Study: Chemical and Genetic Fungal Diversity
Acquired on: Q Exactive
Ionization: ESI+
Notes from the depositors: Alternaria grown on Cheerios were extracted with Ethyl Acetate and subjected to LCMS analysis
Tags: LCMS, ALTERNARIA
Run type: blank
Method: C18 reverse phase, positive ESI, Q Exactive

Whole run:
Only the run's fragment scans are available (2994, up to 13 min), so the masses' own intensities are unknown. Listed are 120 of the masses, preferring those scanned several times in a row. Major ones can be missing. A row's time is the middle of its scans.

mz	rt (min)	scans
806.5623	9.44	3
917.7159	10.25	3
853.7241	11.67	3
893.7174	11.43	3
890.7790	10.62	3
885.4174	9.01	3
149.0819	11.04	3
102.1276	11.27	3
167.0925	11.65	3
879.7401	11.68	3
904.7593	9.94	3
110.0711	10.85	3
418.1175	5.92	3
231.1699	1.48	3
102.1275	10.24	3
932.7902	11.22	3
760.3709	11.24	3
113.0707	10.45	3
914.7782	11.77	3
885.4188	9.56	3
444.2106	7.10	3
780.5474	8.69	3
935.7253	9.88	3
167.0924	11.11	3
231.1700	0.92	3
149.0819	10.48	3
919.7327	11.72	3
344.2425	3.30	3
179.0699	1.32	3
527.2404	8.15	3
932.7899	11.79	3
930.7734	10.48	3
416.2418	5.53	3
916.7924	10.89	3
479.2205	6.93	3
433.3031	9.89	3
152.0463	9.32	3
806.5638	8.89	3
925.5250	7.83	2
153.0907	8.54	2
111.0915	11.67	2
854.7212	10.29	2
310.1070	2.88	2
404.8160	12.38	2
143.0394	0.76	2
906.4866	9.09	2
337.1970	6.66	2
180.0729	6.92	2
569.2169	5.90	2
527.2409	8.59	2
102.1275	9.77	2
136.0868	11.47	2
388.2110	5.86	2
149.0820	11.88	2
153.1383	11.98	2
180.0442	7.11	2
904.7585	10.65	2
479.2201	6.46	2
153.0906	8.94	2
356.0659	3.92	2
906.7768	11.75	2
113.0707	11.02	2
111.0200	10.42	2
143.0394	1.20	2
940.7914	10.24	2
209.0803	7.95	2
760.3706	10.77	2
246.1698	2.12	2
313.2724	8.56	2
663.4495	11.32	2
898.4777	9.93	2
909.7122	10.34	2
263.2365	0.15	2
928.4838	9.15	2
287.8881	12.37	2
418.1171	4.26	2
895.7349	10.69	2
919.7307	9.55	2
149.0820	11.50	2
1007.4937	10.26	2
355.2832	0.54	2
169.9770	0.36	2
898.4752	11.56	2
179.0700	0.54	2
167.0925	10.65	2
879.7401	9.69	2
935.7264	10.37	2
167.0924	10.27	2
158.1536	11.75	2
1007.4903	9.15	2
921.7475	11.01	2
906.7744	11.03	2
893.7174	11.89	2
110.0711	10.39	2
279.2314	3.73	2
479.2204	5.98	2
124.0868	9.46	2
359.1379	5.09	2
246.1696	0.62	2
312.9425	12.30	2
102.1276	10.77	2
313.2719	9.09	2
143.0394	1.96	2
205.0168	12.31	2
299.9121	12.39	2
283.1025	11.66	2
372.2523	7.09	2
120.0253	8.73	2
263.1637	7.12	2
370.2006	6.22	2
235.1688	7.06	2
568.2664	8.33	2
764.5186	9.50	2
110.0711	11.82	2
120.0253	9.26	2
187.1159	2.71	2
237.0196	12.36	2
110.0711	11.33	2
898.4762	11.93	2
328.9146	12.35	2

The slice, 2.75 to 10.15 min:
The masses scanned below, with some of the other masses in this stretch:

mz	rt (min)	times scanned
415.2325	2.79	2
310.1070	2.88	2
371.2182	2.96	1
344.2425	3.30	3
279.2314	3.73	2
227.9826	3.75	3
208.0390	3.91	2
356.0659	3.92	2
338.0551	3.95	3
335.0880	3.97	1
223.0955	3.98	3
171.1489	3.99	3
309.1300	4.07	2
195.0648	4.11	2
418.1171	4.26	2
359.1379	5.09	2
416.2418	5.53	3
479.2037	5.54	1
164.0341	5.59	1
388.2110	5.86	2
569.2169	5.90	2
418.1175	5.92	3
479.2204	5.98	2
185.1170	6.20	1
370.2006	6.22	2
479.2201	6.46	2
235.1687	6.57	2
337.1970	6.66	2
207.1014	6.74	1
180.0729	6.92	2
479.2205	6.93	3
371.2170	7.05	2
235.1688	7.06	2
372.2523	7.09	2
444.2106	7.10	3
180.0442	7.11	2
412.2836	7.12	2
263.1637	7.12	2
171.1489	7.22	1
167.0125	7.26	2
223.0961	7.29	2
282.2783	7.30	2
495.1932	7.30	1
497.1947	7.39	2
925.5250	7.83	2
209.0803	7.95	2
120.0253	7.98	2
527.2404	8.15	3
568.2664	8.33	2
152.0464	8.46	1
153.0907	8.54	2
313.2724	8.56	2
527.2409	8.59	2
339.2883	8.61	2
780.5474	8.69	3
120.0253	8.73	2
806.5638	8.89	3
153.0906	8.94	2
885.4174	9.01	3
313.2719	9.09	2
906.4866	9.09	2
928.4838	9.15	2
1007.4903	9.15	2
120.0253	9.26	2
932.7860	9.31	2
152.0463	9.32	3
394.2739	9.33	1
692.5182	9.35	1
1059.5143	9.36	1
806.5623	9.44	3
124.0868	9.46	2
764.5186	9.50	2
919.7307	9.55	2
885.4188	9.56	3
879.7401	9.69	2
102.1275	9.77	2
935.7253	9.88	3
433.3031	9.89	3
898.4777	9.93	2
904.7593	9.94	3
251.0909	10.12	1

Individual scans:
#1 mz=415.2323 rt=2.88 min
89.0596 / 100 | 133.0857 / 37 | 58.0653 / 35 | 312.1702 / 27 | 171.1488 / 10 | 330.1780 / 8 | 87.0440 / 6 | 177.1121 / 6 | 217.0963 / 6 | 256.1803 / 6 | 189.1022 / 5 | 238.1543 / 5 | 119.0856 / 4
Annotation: [M+H]+ of C22H30N4O4; a weak lead is Tentoxin, CC(C)CC1NC(=O)C(C)N(C)C(=O)CNC(=O)C(=Cc2ccccc2)N(C)C1=O or something close to it. A better scan would help confirm this.

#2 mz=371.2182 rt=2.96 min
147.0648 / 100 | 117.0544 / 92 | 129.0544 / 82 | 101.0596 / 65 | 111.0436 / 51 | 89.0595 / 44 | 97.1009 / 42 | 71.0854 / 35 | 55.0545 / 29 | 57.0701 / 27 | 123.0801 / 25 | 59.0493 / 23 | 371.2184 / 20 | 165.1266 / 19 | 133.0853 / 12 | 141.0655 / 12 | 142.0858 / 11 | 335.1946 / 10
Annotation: Ion formula probably C18H31N2O6+. This ion alone may not settle the call.

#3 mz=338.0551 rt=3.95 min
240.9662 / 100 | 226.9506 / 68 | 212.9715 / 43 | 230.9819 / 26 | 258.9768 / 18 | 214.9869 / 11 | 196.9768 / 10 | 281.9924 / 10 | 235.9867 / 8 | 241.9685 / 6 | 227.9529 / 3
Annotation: Likely inorganic or metal-containing ion.

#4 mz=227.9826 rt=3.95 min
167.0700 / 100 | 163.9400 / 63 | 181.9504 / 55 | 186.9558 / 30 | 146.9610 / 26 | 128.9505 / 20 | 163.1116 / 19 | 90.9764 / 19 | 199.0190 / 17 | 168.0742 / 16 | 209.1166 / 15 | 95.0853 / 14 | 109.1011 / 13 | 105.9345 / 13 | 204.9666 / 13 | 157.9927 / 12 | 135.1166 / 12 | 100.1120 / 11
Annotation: Probably not a sample metabolite as such: iron adduct ion, FeC6H8N2O4+.

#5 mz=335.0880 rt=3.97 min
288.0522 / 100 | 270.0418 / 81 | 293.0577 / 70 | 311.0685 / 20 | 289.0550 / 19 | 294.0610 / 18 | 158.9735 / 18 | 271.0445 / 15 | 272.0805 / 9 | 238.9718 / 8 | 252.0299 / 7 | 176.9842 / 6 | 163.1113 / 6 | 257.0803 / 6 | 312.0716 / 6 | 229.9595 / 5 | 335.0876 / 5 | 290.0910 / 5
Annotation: Probably not a sample metabolite as such: calcium adduct ion, CaC11H21NO8+.

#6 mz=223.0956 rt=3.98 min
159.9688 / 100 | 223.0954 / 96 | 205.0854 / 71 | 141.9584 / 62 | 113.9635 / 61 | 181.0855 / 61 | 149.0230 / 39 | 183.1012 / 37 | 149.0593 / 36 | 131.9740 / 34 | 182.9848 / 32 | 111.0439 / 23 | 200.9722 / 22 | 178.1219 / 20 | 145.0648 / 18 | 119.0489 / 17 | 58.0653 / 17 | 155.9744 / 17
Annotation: Ion C12H15O4+, likely [M+H]+ of C12H14O4; structure open.

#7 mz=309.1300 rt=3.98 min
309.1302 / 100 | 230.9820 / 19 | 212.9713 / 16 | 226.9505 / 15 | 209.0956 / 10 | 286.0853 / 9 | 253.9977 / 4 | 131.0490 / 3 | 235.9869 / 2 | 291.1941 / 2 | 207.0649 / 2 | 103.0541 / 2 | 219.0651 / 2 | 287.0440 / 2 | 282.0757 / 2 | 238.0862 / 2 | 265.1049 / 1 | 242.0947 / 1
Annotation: Composition C14H22NaO6+; not identified further. This ion alone may not settle the call.

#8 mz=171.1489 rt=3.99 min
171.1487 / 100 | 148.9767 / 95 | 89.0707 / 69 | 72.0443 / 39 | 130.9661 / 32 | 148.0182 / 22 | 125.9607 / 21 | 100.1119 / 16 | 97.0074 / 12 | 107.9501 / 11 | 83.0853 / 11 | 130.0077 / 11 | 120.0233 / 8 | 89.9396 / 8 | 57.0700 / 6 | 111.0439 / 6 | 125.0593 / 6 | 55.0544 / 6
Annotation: Ion formula probably C9H19N2O+.

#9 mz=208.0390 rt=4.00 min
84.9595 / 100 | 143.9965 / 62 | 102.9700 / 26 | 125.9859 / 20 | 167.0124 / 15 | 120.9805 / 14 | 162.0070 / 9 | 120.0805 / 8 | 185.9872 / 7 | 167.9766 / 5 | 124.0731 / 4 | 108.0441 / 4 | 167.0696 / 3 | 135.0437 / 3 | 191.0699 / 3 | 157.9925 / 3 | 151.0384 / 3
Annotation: Probably not a sample metabolite as such: calcium adduct ion, CaC7H10N3O2+.

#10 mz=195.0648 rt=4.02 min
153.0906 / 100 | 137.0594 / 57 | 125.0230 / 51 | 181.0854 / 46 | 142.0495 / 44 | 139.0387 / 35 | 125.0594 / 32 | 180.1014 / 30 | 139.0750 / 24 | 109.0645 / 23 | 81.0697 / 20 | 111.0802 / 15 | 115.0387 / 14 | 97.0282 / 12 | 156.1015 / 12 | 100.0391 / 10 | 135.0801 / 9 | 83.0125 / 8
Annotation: Ion C10H11O4+, likely [M+H]+ of C10H10O4; structure open.

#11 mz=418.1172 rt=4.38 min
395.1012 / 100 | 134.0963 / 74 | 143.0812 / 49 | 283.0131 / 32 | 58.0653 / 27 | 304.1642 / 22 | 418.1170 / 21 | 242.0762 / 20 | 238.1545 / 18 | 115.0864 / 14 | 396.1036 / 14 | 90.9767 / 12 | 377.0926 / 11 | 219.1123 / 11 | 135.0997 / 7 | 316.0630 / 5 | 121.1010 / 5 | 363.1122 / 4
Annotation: Small ions: 143.0812 C6H11N2O2+, 134.0963 C9H12N+, 115.0864 C5H11N2O+, 58.0653 C3H8N+.

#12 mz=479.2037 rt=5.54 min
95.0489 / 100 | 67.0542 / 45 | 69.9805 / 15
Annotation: Small ions: 95.0489 C6H7O+, 67.0542 C5H7+.

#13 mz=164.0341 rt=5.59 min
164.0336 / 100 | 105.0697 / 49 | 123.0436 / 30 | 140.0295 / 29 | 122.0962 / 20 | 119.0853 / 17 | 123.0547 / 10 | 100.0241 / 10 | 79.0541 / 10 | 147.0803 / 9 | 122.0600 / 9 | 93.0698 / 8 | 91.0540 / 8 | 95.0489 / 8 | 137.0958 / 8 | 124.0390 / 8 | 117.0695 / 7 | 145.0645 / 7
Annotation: Small ions: 124.0390 C6H6NO2+.

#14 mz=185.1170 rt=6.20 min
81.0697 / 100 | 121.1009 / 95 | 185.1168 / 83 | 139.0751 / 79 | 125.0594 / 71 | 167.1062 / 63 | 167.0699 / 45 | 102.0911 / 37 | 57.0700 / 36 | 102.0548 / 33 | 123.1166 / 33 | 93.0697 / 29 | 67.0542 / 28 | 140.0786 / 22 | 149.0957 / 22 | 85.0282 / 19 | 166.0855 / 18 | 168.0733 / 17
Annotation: Ion C10H17O3+, likely [M+H]+ of C10H16O3; structure open.

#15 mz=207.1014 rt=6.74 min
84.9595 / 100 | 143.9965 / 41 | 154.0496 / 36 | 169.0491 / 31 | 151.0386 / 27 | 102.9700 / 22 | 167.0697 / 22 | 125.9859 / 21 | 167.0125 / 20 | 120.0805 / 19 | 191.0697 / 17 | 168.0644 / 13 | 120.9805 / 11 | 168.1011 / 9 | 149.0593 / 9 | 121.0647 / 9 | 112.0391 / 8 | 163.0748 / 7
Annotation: Probably not a sample metabolite as such: calcium adduct ion, CaC6H19N2O3+.

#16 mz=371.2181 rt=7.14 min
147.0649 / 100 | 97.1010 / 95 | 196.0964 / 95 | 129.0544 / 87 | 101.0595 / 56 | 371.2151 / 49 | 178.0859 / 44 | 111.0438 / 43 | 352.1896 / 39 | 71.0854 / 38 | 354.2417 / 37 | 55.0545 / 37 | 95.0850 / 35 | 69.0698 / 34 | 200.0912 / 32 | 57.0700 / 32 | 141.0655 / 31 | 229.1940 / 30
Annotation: Ion C21H32NaO4+, likely [M+Na]+ of C21H32O4; structure open. A better scan would help confirm this.

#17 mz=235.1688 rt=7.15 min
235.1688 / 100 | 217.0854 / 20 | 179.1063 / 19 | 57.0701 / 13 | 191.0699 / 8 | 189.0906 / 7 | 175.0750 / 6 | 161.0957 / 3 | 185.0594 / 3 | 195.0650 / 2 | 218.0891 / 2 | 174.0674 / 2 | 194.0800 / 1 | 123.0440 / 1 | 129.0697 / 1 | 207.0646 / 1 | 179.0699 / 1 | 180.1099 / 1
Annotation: Ion C15H23O2+, likely [M+H]+ of C15H22O2; structure open.

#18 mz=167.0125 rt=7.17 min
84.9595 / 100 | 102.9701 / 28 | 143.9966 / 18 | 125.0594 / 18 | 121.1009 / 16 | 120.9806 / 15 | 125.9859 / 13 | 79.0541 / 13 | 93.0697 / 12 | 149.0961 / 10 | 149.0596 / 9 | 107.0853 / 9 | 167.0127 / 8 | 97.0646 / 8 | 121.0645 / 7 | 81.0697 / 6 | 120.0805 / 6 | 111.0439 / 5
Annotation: Ion formula probably C11H3O2+. Possibly formed in the source. Much of the strong signal is not assigned to this ion.

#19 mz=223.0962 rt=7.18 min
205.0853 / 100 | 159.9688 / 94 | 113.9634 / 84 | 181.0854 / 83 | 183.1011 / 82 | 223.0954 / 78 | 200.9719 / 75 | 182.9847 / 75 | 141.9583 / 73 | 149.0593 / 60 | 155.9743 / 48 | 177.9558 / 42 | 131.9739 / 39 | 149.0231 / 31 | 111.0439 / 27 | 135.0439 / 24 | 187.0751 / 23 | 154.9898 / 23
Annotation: Ion C12H15O4+, likely [M+H]+ of C12H14O4; structure open. Much of the strong signal is not assigned to this ion.

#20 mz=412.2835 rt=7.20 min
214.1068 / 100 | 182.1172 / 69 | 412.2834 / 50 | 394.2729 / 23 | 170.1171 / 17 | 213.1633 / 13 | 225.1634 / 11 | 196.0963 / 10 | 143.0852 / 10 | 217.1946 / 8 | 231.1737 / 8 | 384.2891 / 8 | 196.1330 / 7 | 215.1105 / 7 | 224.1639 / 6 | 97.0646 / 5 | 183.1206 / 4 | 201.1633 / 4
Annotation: Composition C26H38NO3+; not identified further. Class: Prenol lipids.

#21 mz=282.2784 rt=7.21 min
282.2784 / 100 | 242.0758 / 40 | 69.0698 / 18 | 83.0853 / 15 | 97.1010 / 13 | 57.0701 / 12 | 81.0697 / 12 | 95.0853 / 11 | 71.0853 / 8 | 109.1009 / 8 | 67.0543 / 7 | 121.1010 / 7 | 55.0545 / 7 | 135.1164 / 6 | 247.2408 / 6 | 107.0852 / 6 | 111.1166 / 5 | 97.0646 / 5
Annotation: Composition C18H36NO+; not identified further. Class: Fatty Acyls.

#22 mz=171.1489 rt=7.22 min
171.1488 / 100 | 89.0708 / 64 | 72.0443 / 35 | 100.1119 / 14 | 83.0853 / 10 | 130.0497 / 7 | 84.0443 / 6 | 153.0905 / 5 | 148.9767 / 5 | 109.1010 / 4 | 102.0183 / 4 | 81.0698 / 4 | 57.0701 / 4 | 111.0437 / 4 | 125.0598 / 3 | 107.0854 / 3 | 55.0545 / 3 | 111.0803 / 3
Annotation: Tentatively 3-Cyclohexyl-1,1-dimethylurea, CN(C)C(=O)NC1CCCCC1 (C9H18N2O, [M+H]+).
Ranked candidates for C9H18N2O [M+H]+:
  3-Cyclohexyl-1,1-dimethylurea, CN(C)C(=O)NC1CCCCC1 0.60
  not listed 0.40

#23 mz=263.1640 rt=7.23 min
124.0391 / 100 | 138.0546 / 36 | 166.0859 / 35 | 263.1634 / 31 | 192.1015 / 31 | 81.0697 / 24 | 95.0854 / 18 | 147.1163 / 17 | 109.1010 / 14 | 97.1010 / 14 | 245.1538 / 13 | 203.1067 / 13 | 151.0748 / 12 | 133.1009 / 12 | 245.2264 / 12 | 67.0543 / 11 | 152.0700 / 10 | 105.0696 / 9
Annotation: Ion C16H23O3+, likely [M+H]+ of C16H22O3; structure open.

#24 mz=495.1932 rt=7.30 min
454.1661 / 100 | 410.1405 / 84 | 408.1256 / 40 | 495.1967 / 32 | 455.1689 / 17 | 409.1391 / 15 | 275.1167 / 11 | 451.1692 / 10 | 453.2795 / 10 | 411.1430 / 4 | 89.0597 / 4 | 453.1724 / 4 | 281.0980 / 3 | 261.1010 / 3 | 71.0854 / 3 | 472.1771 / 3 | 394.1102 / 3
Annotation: Tentative formulas, best first: C27H31N2O5S+ 0.13.

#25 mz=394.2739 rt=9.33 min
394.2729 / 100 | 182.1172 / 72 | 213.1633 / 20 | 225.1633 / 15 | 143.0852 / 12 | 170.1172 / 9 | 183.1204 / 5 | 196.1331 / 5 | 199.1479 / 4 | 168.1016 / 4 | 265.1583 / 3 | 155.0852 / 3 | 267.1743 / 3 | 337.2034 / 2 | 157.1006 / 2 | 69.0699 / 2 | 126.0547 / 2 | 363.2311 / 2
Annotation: Ion formula probably C26H36NO2+.

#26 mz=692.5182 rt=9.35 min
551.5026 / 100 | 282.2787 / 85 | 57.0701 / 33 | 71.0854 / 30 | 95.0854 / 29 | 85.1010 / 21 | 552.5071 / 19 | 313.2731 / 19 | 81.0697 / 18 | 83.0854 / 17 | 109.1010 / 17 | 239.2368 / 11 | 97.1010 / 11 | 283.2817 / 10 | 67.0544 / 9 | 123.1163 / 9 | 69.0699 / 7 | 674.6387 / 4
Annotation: Lipid: PE 32:0 (C37H74NO8P, [M+H]+).

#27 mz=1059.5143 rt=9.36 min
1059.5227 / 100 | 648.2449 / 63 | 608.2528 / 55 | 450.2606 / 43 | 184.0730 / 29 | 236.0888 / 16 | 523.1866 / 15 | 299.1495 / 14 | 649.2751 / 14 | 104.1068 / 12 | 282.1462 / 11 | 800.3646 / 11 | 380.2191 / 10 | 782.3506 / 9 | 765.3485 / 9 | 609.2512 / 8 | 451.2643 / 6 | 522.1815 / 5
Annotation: Small ions: 104.1068 C5H14NO+.

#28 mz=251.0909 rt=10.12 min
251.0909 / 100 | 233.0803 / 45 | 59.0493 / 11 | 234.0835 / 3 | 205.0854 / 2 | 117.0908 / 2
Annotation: [M+H]+ of C13H14O5, probably Citrinin, CC1=C2C(=COC(C)C2C)C(=O)C(C(=O)O)=C1O. Class: Benzopyrans.
Ranked candidates for C13H14O5 [M+H]+:
  Citrinin, CC1=C2C(=COC(C)C2C)C(=O)C(C(=O)O)=C1O 0.84
  not listed 0.16

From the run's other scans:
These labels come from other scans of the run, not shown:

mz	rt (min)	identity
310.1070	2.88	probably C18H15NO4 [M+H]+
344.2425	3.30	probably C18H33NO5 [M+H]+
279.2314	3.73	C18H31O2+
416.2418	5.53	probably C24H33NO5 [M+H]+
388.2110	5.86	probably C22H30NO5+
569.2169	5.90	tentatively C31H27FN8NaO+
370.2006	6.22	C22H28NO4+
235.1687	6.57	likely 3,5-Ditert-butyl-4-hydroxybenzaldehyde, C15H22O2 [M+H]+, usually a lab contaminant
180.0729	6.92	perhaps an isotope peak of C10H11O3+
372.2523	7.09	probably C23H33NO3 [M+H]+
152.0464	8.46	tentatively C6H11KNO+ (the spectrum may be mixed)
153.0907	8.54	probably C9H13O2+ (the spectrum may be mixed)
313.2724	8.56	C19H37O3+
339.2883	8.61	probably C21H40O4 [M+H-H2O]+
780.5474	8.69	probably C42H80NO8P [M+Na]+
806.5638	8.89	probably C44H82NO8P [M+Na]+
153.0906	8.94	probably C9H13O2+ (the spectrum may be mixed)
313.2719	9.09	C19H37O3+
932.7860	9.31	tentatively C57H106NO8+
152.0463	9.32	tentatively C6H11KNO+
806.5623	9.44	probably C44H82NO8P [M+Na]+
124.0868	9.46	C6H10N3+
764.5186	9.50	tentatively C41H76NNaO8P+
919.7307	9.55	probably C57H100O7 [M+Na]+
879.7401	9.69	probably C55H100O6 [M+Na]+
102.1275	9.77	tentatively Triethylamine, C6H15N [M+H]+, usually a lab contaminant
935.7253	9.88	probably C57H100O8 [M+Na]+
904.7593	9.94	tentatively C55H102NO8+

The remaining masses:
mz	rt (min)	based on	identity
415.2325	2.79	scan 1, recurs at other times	tentatively Tentoxin or an isomer, C22H30N4O4 [M+H]+ (perhaps background, or a peak's tail)
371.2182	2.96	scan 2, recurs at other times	tentatively C18H31N2O6+ (perhaps background, or a peak's tail)
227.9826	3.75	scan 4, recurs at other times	probably an iron adduct ion (perhaps background, or a peak's tail)
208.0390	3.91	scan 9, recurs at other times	probably a calcium adduct ion (perhaps background, or a peak's tail)
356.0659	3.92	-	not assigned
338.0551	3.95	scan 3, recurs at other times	probably an inorganic or metal-containing ion (perhaps background, or a peak's tail)
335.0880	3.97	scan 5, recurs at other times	probably a calcium adduct ion (perhaps background, or a peak's tail)
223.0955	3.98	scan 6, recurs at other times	probably C12H14O4 [M+H]+ (perhaps background, or a peak's tail)
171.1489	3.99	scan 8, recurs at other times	tentatively C9H19N2O+ (perhaps background, or a peak's tail)
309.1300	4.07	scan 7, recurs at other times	probably C14H22NaO6+ (perhaps background, or a peak's tail)
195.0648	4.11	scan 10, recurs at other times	probably C10H10O4 [M+H]+ (perhaps background, or a peak's tail)
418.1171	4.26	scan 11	not assigned
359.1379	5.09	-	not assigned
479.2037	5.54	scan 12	not assigned
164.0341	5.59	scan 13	not assigned
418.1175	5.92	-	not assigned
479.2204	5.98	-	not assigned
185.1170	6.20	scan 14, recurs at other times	probably C10H16O3 [M+H]+ (perhaps background, or a peak's tail)
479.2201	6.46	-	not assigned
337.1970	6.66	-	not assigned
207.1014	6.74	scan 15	probably a calcium adduct ion
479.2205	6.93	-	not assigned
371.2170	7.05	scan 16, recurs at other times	probably C21H32O4 [M+Na]+ (perhaps background, or a peak's tail)
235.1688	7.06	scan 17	probably C15H22O2 [M+H]+
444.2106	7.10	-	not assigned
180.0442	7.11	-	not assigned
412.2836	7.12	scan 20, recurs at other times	C26H38NO3+ (perhaps background, or a peak's tail)
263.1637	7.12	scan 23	probably C16H22O3 [M+H]+
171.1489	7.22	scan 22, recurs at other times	tentatively 3-Cyclohexyl-1,1-dimethylurea, C9H18N2O [M+H]+ (perhaps background, or a peak's tail)
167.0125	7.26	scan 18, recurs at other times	tentatively C11H3O2+ (the spectrum may be mixed) (perhaps background, or a peak's tail)
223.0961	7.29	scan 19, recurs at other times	probably C12H14O4 [M+H]+ (the spectrum may be mixed) (perhaps background, or a peak's tail)
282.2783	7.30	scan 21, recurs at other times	C18H36NO+ (perhaps background, or a peak's tail)
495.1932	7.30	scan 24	not assigned
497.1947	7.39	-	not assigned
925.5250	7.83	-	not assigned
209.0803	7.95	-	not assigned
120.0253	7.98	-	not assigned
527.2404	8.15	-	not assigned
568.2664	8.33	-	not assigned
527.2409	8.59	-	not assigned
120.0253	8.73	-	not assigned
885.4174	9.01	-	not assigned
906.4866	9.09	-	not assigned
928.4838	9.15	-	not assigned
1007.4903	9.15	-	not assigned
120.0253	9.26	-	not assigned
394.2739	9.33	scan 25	tentatively C26H36NO2+
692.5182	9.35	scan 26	PE 32:0, C37H74NO8P [M+H]+
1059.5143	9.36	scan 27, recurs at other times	not assigned (perhaps background, or a peak's tail)
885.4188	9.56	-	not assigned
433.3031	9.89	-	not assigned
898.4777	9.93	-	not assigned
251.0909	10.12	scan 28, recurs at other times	likely Citrinin, C13H14O5 [M+H]+ (perhaps background, or a peak's tail)